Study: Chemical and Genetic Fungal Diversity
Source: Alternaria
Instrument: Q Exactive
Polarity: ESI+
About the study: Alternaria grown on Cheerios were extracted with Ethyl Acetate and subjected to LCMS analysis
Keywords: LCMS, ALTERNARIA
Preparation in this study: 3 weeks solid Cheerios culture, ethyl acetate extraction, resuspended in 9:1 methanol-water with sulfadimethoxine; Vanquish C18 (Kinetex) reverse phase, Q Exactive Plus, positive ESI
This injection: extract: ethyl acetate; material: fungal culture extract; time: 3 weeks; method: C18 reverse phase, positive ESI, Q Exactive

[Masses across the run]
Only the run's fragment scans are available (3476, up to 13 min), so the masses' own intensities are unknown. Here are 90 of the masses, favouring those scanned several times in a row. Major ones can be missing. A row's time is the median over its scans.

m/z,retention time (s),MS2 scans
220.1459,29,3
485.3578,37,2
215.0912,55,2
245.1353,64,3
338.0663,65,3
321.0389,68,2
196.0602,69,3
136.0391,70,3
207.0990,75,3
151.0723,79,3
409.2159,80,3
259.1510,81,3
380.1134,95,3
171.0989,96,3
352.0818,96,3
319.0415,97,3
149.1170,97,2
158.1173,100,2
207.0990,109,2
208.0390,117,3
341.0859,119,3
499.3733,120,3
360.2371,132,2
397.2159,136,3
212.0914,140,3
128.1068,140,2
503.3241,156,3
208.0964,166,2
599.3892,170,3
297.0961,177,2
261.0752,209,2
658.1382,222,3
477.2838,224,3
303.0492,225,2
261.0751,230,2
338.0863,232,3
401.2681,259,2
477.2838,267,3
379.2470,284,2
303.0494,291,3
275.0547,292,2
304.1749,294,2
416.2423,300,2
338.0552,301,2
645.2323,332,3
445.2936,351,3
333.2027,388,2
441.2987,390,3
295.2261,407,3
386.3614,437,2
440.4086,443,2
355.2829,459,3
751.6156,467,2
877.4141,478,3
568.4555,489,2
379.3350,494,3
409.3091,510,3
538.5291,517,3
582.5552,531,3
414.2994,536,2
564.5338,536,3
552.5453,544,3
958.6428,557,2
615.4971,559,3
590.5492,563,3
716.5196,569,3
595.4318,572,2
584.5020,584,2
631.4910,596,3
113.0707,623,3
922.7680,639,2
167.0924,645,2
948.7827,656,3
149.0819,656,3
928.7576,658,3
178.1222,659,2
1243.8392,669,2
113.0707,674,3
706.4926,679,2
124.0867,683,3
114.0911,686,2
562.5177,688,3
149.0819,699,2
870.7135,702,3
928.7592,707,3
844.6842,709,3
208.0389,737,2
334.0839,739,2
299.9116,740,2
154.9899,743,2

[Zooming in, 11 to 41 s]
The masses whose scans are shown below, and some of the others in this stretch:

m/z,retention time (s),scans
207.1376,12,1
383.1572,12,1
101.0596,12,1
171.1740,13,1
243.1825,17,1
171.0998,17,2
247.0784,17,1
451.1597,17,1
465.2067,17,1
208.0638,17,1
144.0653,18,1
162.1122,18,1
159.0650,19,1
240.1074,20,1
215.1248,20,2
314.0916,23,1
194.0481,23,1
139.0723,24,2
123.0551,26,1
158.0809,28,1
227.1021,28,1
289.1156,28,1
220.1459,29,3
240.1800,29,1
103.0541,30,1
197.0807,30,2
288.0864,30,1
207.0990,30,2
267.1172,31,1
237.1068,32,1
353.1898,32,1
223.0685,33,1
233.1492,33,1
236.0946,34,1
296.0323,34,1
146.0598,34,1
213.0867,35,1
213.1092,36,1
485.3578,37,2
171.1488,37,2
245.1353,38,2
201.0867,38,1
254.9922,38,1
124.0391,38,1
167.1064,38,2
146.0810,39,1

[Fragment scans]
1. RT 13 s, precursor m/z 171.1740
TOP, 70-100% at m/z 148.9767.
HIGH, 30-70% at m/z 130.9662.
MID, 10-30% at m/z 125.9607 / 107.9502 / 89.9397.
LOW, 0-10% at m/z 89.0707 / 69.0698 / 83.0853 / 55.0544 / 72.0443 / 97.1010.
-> Composition C11H23O+; not identified further. This scan alone may not settle the call. Some main peaks are unassigned, so the spectrum may be mixed.

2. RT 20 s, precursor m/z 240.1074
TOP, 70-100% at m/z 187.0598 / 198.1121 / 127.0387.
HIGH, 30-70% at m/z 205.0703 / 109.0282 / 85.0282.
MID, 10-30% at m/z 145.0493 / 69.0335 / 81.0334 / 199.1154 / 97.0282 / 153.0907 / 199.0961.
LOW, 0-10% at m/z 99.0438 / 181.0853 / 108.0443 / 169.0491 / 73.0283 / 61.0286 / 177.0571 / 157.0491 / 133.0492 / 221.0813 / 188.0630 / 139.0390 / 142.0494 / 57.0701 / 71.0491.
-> Ion C8H18NO7+, likely [M+NH4]+ of C8H14O7; structure open. Confidence 0.96.
Fragment ions: 57.0701 C4H9+; 61.0286 C2H5O2+; 69.0335 C4H5O+; 71.0491 C4H7O+; 73.0283 C3H5O2+; 81.0334 C5H5O+; 85.0282 C4H5O2+; 97.0282 C5H5O2+; 99.0438 C5H7O2+; 109.0282 C6H5O2+; 127.0387 C6H7O3+; 133.0492 C5H9O4+; 139.0390 C7H7O3+; 145.0493 C6H9O4+; 157.0491 C7H9O4+; 169.0491 C8H9O4+; 187.0598 C8H11O5+ (2 H2O + NH3 lost); 205.0703 C8H13O6+ (H2O + NH3 lost)

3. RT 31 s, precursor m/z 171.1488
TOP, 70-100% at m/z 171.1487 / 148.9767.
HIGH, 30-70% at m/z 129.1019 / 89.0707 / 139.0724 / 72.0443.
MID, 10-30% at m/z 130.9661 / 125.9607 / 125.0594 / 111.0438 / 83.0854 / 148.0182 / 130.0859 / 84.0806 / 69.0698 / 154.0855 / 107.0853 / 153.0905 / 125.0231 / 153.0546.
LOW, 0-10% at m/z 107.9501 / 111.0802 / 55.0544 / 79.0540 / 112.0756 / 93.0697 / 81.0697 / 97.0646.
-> Ion C9H19N2O+, likely [M+H]+ of C9H18N2O; structure open.

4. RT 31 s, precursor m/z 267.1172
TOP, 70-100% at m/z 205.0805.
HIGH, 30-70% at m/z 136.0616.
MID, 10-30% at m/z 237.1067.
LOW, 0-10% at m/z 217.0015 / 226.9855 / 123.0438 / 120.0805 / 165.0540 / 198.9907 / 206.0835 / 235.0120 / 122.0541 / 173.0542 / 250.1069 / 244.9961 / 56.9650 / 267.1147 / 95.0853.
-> Ion C8H16N6NaO3+, likely [M+Na]+ of C8H16N6O3; structure open. This scan alone may not settle the call. Confidence 0.73.
Possible structures for C8H16N6O3 [M+Na]+ (probability): COCN(COC)c1nc(N)nc(NCO)n1, p=0.34; COCNc1nc(NCO)nc(NCOC)n1, p=0.07; COCNc1nc(N)nc(N(CO)COC)n1, p=0.04; other, p=0.55
Fragment ions: 136.0616 C5H6N5+; 205.0805 C6H10N6NaO+ (C2H6O2 lost); 237.1067 C7H14N6NaO2+ (CH2O lost); 267.1147 C8H16N6NaO3+ (precursor)

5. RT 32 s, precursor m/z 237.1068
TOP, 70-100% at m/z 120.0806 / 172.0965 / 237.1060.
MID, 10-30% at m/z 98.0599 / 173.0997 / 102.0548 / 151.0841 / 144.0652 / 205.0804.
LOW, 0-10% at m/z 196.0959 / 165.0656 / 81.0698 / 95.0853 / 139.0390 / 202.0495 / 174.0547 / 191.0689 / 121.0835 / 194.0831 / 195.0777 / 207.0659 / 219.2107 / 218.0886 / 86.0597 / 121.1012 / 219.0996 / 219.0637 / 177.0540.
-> Tentative composition C7H14N6NaO2+. This ion alone may not settle the call.

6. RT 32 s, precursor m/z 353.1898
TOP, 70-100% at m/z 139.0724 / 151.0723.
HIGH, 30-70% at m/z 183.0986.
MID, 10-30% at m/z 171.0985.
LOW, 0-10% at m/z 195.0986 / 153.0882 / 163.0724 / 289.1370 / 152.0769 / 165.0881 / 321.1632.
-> No formula scored well. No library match.

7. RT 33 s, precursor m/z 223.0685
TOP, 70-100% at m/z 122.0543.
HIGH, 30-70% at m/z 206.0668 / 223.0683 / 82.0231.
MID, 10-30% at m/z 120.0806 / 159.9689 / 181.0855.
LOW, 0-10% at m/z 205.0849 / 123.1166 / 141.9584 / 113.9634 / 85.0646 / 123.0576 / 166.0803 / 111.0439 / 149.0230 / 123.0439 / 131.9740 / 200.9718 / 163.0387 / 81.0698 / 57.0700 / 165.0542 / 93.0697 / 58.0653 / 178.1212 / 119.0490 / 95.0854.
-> Composition C8H12N2NaO4+; not identified further. This ion alone may not settle the call.

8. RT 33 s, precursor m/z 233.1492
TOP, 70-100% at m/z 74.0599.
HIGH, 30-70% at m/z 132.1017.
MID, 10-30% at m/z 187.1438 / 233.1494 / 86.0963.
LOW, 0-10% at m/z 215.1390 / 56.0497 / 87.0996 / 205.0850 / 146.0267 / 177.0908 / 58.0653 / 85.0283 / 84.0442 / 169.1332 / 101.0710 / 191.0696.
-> Ion C10H21N2O4+, likely [M+H]+ of C10H20N2O4; structure open. Confidence 0.98. Likely class: Carboxylic acids and derivatives.
Fragment ions: 56.0497 C3H6N+; 74.0599 C3H8NO+; 86.0963 C5H12N+; 132.1017 C6H14NO2+; 187.1438 C9H19N2O2+ (CH2O2 lost); 215.1390 C10H19N2O3+ (H2O lost); 233.1494 C10H21N2O4+ (precursor)

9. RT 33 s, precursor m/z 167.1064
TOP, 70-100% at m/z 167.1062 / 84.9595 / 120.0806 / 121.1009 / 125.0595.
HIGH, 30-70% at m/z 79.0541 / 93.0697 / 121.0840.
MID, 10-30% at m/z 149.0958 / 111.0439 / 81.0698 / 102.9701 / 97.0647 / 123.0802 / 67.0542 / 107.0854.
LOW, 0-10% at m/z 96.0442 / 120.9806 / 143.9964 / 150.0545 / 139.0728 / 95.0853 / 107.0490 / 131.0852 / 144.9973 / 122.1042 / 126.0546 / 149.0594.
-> Neutral losses: H2O to 149.0958, C3H6 to 125.0595, CH2O2 to 121.1009, C4H8 to 111.0439. Fragments with one fitting formula: 149.0958 C10H13O+, 125.0595 C7H9O2+, 123.0802 C8H11O+, 121.1009 C9H13+, 120.0806 C8H10N+, 111.0439 C6H7O2+, 107.0854 C8H11+, 107.0490 C7H7O+, 97.0647 C6H9O+, 96.0442 C5H6NO+, 95.0853 C7H11+, 93.0697 C7H9+, 81.0698 C6H9+, 79.0541 C6H7+, 67.0542 C5H7+. Possible markers: 120.0806 (phenylalanine immonium). No formula scored well. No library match.

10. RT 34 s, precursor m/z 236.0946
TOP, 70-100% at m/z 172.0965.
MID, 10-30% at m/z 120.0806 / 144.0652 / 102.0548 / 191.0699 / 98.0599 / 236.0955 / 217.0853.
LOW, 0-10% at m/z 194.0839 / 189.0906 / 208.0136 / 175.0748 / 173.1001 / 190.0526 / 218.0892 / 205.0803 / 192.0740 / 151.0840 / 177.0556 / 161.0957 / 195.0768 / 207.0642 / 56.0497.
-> Ion C9H18NO4S+, likely [M+H]+ of C9H17NO4S; structure open. Confidence 0.83. Likely class: Carboxylic acids and derivatives.
Possible structures for C9H17NO4S [M+H]+ (probability): CCOC(=O)C(CCS(C)=O)NC(C)=O (in silico), p=0.15; CSCCC(NC(C)=O)C(=O)OCCO (in silico), p=0.04; other, p=0.81
Fragment ions: 98.0599 C5H8NO+; 102.0548 C4H8NO2+; 120.0806 C8H10N+; 144.0652 C6H10NO3+ (C3H8OS lost); 172.0965 C8H14NO3+ (CH4OS lost); 194.0839 C7H16NO3S+ (C2H2O lost); 236.0955 C9H18NO4S+ (precursor)

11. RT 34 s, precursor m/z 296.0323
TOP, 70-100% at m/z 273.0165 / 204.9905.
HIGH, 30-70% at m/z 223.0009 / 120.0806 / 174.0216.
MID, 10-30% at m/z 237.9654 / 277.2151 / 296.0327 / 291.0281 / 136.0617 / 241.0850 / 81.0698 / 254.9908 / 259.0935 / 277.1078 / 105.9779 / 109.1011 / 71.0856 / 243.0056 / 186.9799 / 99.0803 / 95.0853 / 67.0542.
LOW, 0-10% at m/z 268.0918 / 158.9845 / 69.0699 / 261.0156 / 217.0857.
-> Fragments with one fitting formula: 120.0806 C8H10N+, 95.0853 C7H11+, 81.0698 C6H9+, 71.0856 C5H11+, 69.0699 C5H9+, 67.0542 C5H7+. Possible markers: 120.0806 (phenylalanine immonium). No formula scored well. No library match.

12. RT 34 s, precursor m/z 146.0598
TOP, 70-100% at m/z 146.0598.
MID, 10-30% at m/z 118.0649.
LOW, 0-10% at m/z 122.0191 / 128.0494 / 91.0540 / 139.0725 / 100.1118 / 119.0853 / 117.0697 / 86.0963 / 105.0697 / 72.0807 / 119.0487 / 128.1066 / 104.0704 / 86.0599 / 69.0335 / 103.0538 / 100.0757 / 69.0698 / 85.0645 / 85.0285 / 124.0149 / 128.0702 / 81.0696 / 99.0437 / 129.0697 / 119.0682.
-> Composition C9H8NO+; not identified further.

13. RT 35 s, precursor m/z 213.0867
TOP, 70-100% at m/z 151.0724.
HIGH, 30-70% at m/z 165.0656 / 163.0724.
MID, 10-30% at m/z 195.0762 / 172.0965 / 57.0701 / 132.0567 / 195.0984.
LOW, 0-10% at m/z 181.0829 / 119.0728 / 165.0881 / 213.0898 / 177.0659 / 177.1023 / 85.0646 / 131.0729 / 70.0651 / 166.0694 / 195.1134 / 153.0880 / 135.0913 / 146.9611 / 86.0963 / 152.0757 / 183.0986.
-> Tentatively NC(CO)C(O)c1ccc([N+](=O)[O-])cc1 (C9H12N2O4, [M+H]+).

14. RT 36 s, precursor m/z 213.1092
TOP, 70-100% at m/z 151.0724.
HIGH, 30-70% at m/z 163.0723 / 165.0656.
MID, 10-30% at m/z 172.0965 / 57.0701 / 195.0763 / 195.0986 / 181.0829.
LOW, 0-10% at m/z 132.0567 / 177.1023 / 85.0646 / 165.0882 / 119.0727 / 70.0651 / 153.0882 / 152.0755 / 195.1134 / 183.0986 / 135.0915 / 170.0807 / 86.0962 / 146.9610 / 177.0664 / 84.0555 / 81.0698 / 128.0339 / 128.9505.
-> Neutral losses: H2O to 195.0986, CH4O to 181.0829. Fragments with one fitting formula: 172.0965 C8H14NO3+, 57.0701 C4H9+. No formula scored well. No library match.

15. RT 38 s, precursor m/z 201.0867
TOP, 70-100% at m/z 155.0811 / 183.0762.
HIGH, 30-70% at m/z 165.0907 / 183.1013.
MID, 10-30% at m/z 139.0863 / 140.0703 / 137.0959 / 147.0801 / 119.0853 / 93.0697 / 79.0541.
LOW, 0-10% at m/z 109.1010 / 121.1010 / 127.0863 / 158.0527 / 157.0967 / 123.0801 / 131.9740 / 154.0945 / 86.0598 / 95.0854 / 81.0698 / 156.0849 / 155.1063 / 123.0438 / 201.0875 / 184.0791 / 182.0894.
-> Ion C8H13N2O4+, likely [M+H]+ of C8H12N2O4; structure open. Confidence 0.75.
Fragment ions: 79.0541 C6H7+; 81.0698 C6H9+; 86.0598 C4H8NO+; 93.0697 C7H9+; 95.0854 C7H11+; 123.0438 C7H7O2+ (CH6N2O2 lost); 127.0863 C6H11N2O+ (C2H2O3 lost); 139.0863 C7H11N2O+ (CH2O3 lost); 140.0703 C7H10NO2+ (CH3NO2 lost); 155.0811 C7H11N2O2+ (CH2O2 lost); 157.0967 C7H13N2O2+ (CO2 lost); 183.0762 C8H11N2O3+ (H2O lost); 201.0875 C8H13N2O4+ (precursor)

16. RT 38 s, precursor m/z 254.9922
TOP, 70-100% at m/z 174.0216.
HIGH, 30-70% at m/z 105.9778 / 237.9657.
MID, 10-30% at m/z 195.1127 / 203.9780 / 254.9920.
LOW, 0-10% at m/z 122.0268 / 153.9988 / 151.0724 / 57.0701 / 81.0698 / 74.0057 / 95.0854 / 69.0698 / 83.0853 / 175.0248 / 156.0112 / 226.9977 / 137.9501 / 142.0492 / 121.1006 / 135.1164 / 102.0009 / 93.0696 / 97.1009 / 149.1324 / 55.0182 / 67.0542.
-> Ion C6H11N2O3S3+, likely [M+H]+ of C6H10N2O3S3; structure open. Confidence 0.74.
Possible structures for C6H10N2O3S3 [M+H]+ (probability): NC1CSSSCC(C(=O)O)NC1=O (in silico), p=0.11; other, p=0.89
Fragment ions: 57.0701 C4H9+; 69.0698 C5H9+; 74.0057 C2H4NS+; 81.0698 C6H9+; 83.0853 C6H11+; 105.9778 C2H4NS2+; 122.0268 C3H8NO2S+; 153.9988 C3H8NO2S2+; 174.0216 C6H8NO3S+ (H3NS2 lost); 203.9780 C6H6NO3S2+; 237.9657 C6H8NO3S3+ (NH3 lost); 254.9920 C6H11N2O3S3+ (precursor)

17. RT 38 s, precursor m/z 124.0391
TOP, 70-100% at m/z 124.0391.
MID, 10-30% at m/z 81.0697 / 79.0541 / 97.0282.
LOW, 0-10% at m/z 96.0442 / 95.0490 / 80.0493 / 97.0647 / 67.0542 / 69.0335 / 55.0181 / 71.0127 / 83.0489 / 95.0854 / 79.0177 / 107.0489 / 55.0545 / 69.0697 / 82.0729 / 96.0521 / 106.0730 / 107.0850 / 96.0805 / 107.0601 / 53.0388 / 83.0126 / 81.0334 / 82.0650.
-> Composition C6H6NO2+; not identified further.

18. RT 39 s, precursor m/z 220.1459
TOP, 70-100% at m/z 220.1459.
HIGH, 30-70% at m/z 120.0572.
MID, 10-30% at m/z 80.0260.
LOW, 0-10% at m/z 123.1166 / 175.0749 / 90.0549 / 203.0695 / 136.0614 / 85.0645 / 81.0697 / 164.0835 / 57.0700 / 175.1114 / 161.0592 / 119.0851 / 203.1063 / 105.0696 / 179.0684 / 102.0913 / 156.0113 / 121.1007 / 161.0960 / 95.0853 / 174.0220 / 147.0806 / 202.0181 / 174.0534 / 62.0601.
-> Ion C11H23ClNO+, likely [M+H]+ of C11H22ClNO; structure open. Confidence 0.82.
Possible structures for C11H22ClNO [M+H]+ (probability): CC1(C)CC(O)CC(C)(C)N1CCCl (in silico), p=0.21; other, p=0.79
Fragment ions: 57.0700 C4H9+; 62.0601 C2H8NO+; 80.0260 C2H7ClN+; 81.0697 C6H9+; 85.0645 C5H9O+; 95.0853 C7H11+; 102.0913 C5H12NO+; 120.0572 C5H11ClN+; 123.1166 C9H15+; 164.0835 C7H15ClNO+ (C4H8 lost); 220.1459 C11H23ClNO+ (precursor)

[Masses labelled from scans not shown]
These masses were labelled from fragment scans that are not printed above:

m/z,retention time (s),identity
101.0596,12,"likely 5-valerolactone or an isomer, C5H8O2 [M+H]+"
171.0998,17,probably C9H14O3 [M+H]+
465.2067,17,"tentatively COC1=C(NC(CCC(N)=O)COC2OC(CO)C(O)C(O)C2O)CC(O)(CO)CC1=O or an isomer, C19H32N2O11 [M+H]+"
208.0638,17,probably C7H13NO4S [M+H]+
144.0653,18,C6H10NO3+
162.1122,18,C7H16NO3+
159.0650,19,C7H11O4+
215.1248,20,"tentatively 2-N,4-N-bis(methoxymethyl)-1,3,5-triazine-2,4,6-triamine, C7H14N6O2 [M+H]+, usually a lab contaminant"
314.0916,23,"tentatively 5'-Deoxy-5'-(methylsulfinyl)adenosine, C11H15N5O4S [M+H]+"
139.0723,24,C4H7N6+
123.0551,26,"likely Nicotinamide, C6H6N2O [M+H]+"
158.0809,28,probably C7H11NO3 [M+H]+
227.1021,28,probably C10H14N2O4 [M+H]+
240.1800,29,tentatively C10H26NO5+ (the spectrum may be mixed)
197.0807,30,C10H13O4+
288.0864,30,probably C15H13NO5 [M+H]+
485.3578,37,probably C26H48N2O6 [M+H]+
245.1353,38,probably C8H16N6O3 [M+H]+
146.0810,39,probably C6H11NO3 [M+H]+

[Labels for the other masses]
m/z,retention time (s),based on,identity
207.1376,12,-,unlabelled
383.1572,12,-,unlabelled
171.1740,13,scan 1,probably C11H23O+ (the spectrum may be mixed)
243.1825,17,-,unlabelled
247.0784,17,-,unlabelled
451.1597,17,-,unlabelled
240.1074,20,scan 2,probably C8H14O7 [M+NH4]+
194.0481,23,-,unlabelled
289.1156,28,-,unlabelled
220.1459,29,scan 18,probably C11H22ClNO [M+H]+
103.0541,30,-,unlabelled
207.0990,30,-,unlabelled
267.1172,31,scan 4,probably C8H16N6O3 [M+Na]+
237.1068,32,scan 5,tentatively C7H14N6NaO2+
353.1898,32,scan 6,unlabelled
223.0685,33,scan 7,probably C8H12N2NaO4+
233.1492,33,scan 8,probably C10H20N2O4 [M+H]+
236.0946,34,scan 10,probably C9H17NO4S [M+H]+
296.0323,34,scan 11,unlabelled
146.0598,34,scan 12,probably C9H8NO+
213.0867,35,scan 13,"tentatively NC(CO)C(O)c1ccc([N+](=O)[O-])cc1, C9H12N2O4 [M+H]+"
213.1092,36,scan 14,unlabelled
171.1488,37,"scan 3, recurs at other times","probably C9H18N2O [M+H]+ (perhaps background, or a peak's tail)"
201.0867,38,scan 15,probably C8H12N2O4 [M+H]+
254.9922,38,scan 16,probably C6H10N2O3S3 [M+H]+
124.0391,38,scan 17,probably C6H6NO2+
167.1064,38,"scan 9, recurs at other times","unlabelled (perhaps background, or a peak's tail)"